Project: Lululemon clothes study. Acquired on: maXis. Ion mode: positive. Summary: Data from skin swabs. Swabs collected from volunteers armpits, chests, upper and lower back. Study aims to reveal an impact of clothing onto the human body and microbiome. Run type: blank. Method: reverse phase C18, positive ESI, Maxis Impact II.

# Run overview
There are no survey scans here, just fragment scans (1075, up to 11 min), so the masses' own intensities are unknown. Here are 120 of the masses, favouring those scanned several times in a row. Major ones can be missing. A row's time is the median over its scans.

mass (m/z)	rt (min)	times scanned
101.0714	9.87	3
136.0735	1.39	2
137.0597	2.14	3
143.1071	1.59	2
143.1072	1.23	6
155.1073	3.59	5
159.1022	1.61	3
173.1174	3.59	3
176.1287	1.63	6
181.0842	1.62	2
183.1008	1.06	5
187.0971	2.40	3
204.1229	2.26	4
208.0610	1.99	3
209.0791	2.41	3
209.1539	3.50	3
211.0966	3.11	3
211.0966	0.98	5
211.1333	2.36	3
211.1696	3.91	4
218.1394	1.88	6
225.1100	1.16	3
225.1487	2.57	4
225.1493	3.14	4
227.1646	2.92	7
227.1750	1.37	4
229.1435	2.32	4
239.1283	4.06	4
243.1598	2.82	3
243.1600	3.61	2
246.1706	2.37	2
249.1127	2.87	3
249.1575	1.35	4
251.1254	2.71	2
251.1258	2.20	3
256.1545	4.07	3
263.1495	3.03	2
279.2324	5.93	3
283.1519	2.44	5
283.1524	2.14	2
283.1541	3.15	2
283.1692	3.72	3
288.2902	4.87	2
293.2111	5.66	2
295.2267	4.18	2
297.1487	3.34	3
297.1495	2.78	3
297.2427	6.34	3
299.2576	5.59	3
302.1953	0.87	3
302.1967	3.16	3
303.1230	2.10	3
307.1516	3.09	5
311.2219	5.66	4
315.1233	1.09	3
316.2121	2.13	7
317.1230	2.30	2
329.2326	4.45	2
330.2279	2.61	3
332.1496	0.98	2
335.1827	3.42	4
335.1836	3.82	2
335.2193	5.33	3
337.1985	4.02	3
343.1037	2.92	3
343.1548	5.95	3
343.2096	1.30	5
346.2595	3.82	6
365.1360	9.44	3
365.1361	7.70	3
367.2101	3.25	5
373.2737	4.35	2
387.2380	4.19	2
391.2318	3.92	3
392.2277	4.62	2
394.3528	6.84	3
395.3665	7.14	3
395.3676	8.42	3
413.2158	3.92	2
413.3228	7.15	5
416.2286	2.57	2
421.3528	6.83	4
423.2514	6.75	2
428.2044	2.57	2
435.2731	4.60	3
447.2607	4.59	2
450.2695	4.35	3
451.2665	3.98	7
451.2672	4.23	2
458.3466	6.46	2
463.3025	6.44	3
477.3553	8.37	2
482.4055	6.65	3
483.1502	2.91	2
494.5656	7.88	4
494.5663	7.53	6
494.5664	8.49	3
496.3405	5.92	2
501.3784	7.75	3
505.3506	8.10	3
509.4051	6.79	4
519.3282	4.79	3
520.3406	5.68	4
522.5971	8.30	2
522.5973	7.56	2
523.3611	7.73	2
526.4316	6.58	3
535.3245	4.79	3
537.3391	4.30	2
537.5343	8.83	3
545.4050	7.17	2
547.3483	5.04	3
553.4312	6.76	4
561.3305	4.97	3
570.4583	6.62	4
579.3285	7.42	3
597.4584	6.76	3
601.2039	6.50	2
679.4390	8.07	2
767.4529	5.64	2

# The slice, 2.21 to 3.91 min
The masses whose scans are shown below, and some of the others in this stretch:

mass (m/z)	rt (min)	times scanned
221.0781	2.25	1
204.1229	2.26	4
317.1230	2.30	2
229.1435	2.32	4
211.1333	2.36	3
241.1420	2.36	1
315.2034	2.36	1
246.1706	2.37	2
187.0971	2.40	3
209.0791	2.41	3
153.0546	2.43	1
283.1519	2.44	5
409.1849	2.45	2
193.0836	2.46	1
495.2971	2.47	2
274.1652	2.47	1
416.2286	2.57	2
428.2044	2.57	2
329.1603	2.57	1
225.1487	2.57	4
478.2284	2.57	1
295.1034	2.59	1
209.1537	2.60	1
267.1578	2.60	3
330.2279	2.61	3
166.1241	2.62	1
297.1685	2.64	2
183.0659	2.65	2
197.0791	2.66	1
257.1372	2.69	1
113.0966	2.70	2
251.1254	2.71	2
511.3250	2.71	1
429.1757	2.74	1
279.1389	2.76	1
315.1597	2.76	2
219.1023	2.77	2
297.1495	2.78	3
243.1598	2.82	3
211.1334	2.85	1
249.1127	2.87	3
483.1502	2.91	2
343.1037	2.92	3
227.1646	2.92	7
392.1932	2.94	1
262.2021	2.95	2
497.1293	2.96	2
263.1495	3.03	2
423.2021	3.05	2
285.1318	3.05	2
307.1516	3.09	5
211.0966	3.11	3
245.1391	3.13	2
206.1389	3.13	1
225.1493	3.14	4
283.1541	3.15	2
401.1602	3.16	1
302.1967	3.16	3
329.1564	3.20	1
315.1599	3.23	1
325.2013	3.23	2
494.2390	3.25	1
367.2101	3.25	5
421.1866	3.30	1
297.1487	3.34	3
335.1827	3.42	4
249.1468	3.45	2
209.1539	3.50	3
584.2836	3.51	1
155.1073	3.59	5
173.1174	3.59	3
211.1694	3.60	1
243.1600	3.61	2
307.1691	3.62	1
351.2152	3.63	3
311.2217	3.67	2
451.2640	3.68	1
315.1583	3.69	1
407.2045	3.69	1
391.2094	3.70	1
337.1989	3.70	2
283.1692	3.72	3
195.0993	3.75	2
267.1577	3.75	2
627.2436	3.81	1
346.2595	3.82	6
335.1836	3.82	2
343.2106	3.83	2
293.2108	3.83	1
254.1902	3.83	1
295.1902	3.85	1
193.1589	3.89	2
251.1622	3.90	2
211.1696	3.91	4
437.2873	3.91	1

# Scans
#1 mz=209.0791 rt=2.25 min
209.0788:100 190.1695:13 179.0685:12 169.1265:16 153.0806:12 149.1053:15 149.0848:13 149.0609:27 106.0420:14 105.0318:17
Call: Ion formula probably C11H13O4+. This scan alone may not settle the call.

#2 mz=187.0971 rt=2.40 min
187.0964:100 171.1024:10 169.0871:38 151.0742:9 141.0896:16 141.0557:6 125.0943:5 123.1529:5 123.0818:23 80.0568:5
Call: Likely formula C9H14O4 ([M+H]+, ion C9H15O4+). Estimated probability 0.82.
Annotated peaks:
- 187.0964 C9H15O4+ (precursor)
- 169.0871 C9H13O3+ (loss of H2O)
- 151.0742 C9H11O2+ (loss of 2 H2O)
- 141.0896 C8H13O2+ (loss of CH2O2)
- 141.0557 C7H9O3+ (loss of C2H6O)
- 125.0943 C8H13O+ (loss of CH2O3)
- 123.0818 C8H11O+ (loss of CH2O2 + H2O)

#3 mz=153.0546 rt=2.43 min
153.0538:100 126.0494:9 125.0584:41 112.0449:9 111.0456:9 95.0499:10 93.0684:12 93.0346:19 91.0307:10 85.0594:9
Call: Composition C8H9O3+; not identified further. Estimated probability 0.98.
Ranked candidates for C8H8O3 [M+H]+:
- 2-acetyl-4-methylidenecyclopentane-1,3-dione, C=C1CC(=O)C(C(C)=O)C1=O 0.04
- Vanillin, COc1cc(C=O)ccc1O 0.04
- 3-methoxy-6-oxocyclohexa-2,4-diene-1-carbaldehyde, COC1=CC(C=O)C(=O)C=C1 0.03
- none of these 0.89
Annotated peaks:
- 153.0538 C8H9O3+ (precursor)
- 125.0584 C7H9O2+ (loss of CO)
- 111.0456 C6H7O2+ (loss of C2H2O)
- 95.0499 C6H7O+ (loss of C2H2O2)
- 93.0346 C6H5O+ (loss of C2H4O2)

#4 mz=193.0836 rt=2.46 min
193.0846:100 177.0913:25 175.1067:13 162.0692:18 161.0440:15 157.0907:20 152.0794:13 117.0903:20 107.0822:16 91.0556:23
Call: Ion formula probably C9H14NaO3+. This scan alone may not settle the call.

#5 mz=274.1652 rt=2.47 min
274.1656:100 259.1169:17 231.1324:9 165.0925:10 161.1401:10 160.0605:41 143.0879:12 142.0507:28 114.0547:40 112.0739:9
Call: Ion formula probably C13H24NO5+. This scan alone may not settle the call.

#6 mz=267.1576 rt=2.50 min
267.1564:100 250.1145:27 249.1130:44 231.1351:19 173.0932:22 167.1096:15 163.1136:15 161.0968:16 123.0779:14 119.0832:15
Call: Ion formula probably C15H23O4+. This scan alone may not settle the call.

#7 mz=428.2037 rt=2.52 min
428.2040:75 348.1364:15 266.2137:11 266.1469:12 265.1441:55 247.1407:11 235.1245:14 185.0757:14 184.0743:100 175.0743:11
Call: Tentatively the lipid LPC 9:1;O2 (C17H34NO9P, [M+H]+). This scan alone may not settle the call. Estimated probability 0.69.
Annotated peaks:
- 428.2040 C17H35NO9P+ (precursor)
- 266.2137 C16H28NO2+
- 265.1441 C15H21O4+
- 175.0743 C11H11O2+

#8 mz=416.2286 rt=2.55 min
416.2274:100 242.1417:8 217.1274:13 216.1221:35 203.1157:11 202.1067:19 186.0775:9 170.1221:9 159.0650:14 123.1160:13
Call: Likely formula C20H33NO8 ([M+H]+, ion C20H34NO8+). This scan alone may not settle the call. Estimated probability 0.92.
Ranked candidates for C20H33NO8 [M+H]+:
- COC(=O)CCC(=O)OCCN1C(C)(C)CC(OC(=O)CCC(=O)O)CC1(C)C (in silico) 0.16
- none of these 0.84
Annotated peaks:
- 416.2274 C20H34NO8+ (precursor)
- 242.1417 C12H20NO4+
- 216.1221 C10H18NO4+
- 202.1067 C9H16NO4+
- 186.0775 C8H12NO4+
- 159.0650 C7H11O4+
- 123.1160 C9H15+

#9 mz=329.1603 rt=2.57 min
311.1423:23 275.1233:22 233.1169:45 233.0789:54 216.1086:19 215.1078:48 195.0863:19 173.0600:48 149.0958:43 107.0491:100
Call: Likely formula C16H24O7 ([M+H]+, ion C16H25O7+). This scan alone may not settle the call. Estimated probability 0.74.
Ranked candidates for C16H24O7 [M+H]+:
- Rhododendrin, CC(CCc1ccc(O)cc1)OC1OC(CO)C(O)C(O)C1O 0.22
- CC(O)CCc1ccc(OC2OC(CO)C(O)C(O)C2O)cc1 0.21
- none of these 0.57
Annotated peaks:
- 233.1169 C14H17O3+
- 233.0789 C13H13O4+
- 215.1078 C14H15O2+
- 195.0863 C7H15O6+
- 173.0600 C11H9O2+
- 149.0958 C10H13O+
- 107.0491 C7H7O+

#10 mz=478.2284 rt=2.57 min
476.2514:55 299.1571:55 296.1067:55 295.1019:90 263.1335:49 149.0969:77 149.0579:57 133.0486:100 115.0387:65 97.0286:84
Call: Composition C21H36NO11+; not identified further. Estimated probability 0.92.
Annotated peaks:
- 295.1019 C11H19O9+
- 149.0969 C10H13O+
- 149.0579 C9H9O2+
- 133.0486 C5H9O4+
- 115.0387 C5H7O3+
- 97.0286 C5H5O2+

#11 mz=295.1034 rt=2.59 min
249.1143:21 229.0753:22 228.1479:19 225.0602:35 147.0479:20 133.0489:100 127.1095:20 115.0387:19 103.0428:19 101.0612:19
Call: Ion formula probably C11H19O9+. This scan alone may not settle the call.

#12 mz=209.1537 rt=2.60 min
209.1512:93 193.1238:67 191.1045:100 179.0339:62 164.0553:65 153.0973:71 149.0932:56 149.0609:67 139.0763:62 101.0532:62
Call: Ion formula probably C13H21O2+. Much of the strong signal is not assigned to this ion.

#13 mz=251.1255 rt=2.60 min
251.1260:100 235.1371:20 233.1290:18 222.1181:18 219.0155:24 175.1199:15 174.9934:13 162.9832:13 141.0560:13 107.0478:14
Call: Ion formula probably C12H20NaO4+. Another ion of the same compound would help confirm this.

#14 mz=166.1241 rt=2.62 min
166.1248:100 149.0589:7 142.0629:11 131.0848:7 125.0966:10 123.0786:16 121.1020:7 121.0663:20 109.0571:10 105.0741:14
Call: Ion formula probably C10H16NO+. This scan alone may not settle the call.

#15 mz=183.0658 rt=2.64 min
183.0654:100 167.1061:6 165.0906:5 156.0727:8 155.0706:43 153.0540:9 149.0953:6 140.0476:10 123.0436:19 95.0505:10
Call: Likely formula C9H10O4 ([M+H]+, ion C9H11O4+). Estimated probability 0.90.
Ranked candidates for C9H10O4 [M+H]+:
- Syringaldehyde, COc1cc(C=O)cc(OC)c1O 0.24
- (2,4-dihydroxy-3,5-dimethylphenyl) formate, Cc1cc(OC=O)c(O)c(C)c1O 0.09
- methyl 5-formyl-4,5-dihydrooxepine-2-carboxylate, COC(=O)C1=CCC(C=O)C=CO1 0.08
- none of these 0.59
Annotated peaks:
- 183.0654 C9H11O4+ (precursor)
- 155.0706 C8H11O3+ (loss of CO)
- 153.0540 C8H9O3+ (loss of CH2O)
- 123.0436 C7H7O2+ (loss of C2H4O2)
- 95.0505 C6H7O+ (loss of C3H4O3)

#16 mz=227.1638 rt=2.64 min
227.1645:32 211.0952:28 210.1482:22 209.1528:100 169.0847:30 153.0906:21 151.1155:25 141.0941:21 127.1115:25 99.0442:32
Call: Composition C13H23O3+; not identified further.

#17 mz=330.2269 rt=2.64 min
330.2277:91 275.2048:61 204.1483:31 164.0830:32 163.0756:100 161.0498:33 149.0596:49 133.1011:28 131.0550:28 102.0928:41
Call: Ion formula probably C17H32NO5+. This scan alone may not settle the call. Much of the strong signal is not assigned to this ion.

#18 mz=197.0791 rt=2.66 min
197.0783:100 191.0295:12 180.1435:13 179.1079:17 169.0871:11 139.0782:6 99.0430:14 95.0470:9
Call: Composition C8H14NaO4+; not identified further. Another ion of the same compound would help confirm this.

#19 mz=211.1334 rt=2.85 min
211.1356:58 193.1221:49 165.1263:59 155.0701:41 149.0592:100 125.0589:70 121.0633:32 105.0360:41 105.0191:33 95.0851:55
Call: Composition C12H19O3+; not identified further. Estimated probability 0.95.
Annotated peaks:
- 193.1221 C12H17O2+ (loss of H2O)
- 165.1263 C11H17O+ (loss of CH2O2)
- 155.0701 C8H11O3+ (loss of C4H8)
- 149.0592 C9H9O2+
- 125.0589 C7H9O2+ (loss of C5H10O)
- 121.0633 C8H9O+ (loss of C4H10O2)
- 95.0851 C7H11+

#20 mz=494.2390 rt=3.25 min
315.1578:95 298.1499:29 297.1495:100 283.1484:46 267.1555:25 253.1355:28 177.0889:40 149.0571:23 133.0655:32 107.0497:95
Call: Composition C25H36NO9+; not identified further. Estimated probability 0.97.
Annotated peaks:
- 315.1578 C19H23O4+
- 297.1495 C19H21O3+
- 283.1484 C22H19+
- 133.0655 C9H9O+
- 107.0497 C7H7O+

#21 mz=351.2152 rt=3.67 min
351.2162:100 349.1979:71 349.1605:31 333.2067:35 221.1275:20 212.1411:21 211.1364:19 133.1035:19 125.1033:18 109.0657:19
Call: Ion formula probably C18H32NaO5+. Another ion of the same compound would help confirm this.

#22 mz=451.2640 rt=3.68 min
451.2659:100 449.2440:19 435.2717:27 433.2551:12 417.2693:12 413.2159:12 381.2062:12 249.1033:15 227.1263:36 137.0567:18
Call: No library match. Tentative formulas, best first: C24H39N2O4S+ 0.22. Mass differences fit H2O to 433.2551.

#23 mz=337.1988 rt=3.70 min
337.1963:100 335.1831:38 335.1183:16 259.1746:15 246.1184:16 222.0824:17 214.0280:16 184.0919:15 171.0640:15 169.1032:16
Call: Ion formula probably C17H30NaO5+. Another ion of the same compound would help confirm this.

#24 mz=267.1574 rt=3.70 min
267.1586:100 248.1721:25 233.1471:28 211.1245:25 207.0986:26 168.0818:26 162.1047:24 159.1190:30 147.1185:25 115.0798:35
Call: Ion formula probably C15H23O4+. This scan alone may not settle the call. Much of the strong signal is not assigned to this ion.

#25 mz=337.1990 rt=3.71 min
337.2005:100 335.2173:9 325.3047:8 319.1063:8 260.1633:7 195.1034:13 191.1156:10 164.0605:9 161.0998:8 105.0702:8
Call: Ion formula probably C17H30NaO5+. Another ion of the same compound would help confirm this.

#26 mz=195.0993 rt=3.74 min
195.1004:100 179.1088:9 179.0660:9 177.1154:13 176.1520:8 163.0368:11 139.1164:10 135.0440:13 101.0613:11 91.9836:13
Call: Ion formula probably C9H16NaO3+. This scan alone may not settle the call.

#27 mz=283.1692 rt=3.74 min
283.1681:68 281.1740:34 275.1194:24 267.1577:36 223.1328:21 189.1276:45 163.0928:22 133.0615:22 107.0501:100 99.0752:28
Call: Ion formula probably C19H23O2+. Much of the strong signal is not assigned to this ion.

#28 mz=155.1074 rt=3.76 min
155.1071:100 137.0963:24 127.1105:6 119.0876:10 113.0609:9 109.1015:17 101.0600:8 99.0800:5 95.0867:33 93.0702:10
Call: Likely formula C9H14O2 ([M+H]+, ion C9H15O2+). Estimated probability 0.88.
Ranked candidates for C9H14O2 [M+H]+:
- 5-pent-1-enyloxolan-2-one, CCCC=CC1CCC(=O)O1 0.13
- 5-(3-methylbut-1-enyl)oxolan-2-one, CC(C)C=CC1CCC(=O)O1 0.04
- none of these 0.83
Annotated peaks:
- 155.1071 C9H15O2+ (precursor)
- 137.0963 C9H13O+ (loss of H2O)
- 127.1105 C8H15O+ (loss of CO)
- 113.0609 C6H9O2+ (loss of C3H6)
- 109.1015 C8H13+ (loss of CH2O2)
- 101.0600 C5H9O2+ (loss of C4H6)
- 99.0800 C6H11O+ (loss of C3H4O)
- 95.0867 C7H11+ (loss of C2H4O2)
- 93.0702 C7H9+ (loss of C2H6O2)

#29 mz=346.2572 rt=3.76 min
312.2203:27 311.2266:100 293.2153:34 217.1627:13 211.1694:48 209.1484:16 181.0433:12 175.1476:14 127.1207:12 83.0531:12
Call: Composition C18H36NO5+; not identified further. This scan alone may not settle the call. Much of the strong signal is not assigned to this ion.

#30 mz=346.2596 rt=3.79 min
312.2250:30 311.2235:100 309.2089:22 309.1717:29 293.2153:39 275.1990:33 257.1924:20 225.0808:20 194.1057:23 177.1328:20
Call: Composition C18H36NO5+; not identified further. This scan alone may not settle the call. Much of the strong signal is not assigned to this ion.

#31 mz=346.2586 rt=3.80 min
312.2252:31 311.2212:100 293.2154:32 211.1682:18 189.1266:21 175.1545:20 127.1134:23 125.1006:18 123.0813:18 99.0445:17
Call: Likely formula C18H32O5 ([M+NH4]+, ion C18H36NO5+). This scan alone may not settle the call. Estimated probability 0.92.
Annotated peaks:
- 311.2212 C18H31O4+ (loss of H2O + NH3)
- 211.1682 C13H23O2+
- 189.1266 C13H17O+
- 127.1134 C8H15O+
- 123.0813 C8H11O+
- 99.0445 C5H7O2+

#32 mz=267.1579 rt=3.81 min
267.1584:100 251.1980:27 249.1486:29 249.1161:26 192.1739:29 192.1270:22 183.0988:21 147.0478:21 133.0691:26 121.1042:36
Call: Ion formula probably C15H23O4+. Much of the strong signal is not assigned to this ion.

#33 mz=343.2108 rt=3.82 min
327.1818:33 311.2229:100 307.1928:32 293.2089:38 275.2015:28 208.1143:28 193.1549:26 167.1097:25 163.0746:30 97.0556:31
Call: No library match. Formula: undetermined. Mass differences fit 2 H2O to 307.1928.

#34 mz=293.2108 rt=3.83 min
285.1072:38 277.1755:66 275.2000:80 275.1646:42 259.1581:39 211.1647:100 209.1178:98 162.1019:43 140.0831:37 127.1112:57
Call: Ion formula probably C18H29O3+.

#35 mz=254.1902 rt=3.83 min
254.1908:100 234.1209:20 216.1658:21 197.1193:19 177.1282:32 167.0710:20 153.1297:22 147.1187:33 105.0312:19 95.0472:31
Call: Ion formula probably C18H24N+. This scan alone may not settle the call. Much of the strong signal is not assigned to this ion.

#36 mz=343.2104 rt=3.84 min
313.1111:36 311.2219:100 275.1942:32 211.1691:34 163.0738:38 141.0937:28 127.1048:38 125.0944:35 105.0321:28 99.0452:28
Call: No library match. Formula: undetermined. Mass differences fit C5H8O4 to 211.1691.

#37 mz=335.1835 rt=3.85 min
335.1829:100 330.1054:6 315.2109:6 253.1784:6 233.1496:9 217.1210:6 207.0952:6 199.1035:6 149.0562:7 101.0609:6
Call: Ion formula probably C17H28NaO5+. Another ion of the same compound would help confirm this.

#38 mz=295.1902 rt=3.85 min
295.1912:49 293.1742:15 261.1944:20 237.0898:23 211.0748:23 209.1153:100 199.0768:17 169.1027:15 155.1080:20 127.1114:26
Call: Ion formula probably C17H27O4+.

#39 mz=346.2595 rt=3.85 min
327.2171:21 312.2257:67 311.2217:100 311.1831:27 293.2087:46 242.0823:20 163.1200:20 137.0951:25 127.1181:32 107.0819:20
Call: Composition C18H36NO5+; not identified further. This scan alone may not settle the call. Much of the strong signal is not assigned to this ion.

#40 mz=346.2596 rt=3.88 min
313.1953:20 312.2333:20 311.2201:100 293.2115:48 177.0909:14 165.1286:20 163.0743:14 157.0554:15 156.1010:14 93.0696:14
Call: Likely formula C18H32O5 ([M+NH4]+, ion C18H36NO5+). This scan alone may not settle the call. Estimated probability 0.92.
Annotated peaks:
- 311.2201 C18H31O4+ (loss of H2O + NH3)
- 293.2115 C18H29O3+ (loss of 2 H2O + NH3)
- 177.0909 C11H13O2+
- 165.1286 C11H17O+
- 163.0743 C10H11O2+
- 156.1010 C8H14NO2+
- 93.0696 C7H9+

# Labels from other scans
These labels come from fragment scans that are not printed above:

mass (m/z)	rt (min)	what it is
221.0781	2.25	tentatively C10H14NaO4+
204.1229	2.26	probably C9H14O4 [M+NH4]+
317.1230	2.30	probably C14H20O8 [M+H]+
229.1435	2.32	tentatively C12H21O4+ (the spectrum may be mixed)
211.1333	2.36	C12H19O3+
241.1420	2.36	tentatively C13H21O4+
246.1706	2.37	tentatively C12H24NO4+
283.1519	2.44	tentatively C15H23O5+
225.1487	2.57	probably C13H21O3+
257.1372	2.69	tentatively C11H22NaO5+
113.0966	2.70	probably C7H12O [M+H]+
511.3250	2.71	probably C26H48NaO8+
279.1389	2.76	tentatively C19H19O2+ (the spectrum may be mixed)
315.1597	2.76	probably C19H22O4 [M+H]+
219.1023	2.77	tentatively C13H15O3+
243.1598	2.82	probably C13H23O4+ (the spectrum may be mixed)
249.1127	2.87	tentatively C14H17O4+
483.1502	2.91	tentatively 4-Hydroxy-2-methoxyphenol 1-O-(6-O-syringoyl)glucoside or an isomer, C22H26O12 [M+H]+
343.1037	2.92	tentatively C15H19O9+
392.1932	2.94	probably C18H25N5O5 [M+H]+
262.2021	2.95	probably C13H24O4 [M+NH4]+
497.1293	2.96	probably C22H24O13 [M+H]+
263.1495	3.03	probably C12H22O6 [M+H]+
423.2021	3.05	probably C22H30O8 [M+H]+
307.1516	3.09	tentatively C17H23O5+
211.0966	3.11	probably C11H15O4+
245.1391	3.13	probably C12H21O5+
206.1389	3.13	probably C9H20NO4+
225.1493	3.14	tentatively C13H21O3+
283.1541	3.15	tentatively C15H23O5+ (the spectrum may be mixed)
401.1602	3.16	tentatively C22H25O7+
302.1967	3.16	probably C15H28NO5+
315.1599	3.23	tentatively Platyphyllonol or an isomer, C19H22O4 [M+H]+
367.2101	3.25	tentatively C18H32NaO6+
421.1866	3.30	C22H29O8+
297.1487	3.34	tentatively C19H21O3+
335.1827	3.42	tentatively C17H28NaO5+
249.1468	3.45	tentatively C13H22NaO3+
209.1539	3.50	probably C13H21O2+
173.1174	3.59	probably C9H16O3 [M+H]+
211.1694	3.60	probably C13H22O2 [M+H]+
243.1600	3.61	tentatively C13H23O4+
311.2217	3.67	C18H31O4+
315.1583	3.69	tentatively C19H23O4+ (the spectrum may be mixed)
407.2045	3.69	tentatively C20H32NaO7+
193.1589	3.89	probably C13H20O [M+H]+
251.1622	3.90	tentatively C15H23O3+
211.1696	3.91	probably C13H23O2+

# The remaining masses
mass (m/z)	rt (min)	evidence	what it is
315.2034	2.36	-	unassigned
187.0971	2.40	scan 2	probably C9H14O4 [M+H]+
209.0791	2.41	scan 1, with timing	tentatively C11H13O4+, though it may just be [M+Na]+ of the molecule that gives 187.0971 (C9H14O4)
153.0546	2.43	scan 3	C8H9O3+
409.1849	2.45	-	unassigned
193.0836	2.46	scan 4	tentatively C9H14NaO3+
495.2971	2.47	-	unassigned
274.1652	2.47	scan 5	tentatively C13H24NO5+
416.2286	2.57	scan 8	probably C20H33NO8 [M+H]+
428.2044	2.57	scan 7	tentatively LPC 9:1;O2, C17H34NO9P [M+H]+
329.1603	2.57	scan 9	probably C16H24O7 [M+H]+
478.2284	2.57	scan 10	C21H36NO11+
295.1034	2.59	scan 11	tentatively C11H19O9+
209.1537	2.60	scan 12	tentatively C13H21O2+ (the spectrum may be mixed)
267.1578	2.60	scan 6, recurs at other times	tentatively C15H23O4+ (perhaps background, or a peak's tail)
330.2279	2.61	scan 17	tentatively C17H32NO5+ (the spectrum may be mixed)
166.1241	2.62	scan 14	tentatively C10H16NO+
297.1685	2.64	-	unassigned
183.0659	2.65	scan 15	probably C9H10O4 [M+H]+
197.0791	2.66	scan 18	probably C8H14NaO4+
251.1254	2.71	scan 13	tentatively C12H20NaO4+
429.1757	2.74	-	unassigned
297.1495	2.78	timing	probably [M+H-H2O]+ of the molecule that gives 315.1597 (C19H22O4)
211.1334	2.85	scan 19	C12H19O3+
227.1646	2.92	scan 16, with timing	probably [M+H-H2O]+ of the molecule that gives 262.2021 (C13H24O4)
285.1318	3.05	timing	probably [M+Na]+ of the molecule that gives 263.1495 (C12H22O6)
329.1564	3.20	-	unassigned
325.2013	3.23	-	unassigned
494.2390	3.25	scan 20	C25H36NO9+
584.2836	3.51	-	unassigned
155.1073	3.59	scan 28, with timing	probably [M+H-H2O]+ of the molecule that gives 173.1174 (C9H16O3)
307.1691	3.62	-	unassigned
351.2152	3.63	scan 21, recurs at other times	tentatively C18H32NaO5+ (perhaps background, or a peak's tail)
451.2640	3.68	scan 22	unassigned
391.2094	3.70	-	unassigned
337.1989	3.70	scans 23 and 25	tentatively C17H30NaO5+
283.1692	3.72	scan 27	tentatively C19H23O2+ (the spectrum may be mixed)
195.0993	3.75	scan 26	tentatively C9H16NaO3+
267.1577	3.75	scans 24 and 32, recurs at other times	tentatively C15H23O4+ (the spectrum may be mixed) (perhaps background, or a peak's tail)
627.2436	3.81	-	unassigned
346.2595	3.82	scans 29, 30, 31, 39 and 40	probably C18H32O5 [M+NH4]+
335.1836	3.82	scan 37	tentatively C17H28NaO5+
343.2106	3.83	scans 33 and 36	unassigned
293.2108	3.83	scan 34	tentatively C18H29O3+
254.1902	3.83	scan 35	tentatively C18H24N+ (the spectrum may be mixed)
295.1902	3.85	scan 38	tentatively C17H27O4+
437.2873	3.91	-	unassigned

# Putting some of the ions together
- At 2.76 min, 2 masses probably come from one molecule, C19H22O4: 315.1597 [M+H]+ and 297.1495 [M+H-H2O]+.
- At 2.95 min, 2 masses probably come from one molecule, C13H24O4: 262.2021 [M+NH4]+ and 227.1646 [M+H-H2O]+.
- At 3.03 min, 2 masses probably come from one molecule, C12H22O6: 263.1495 [M+H]+ and 285.1318 [M+Na]+.
- At 3.59 min, 2 masses probably come from one molecule, C9H16O3: 173.1174 [M+H]+ and 155.1073 [M+H-H2O]+.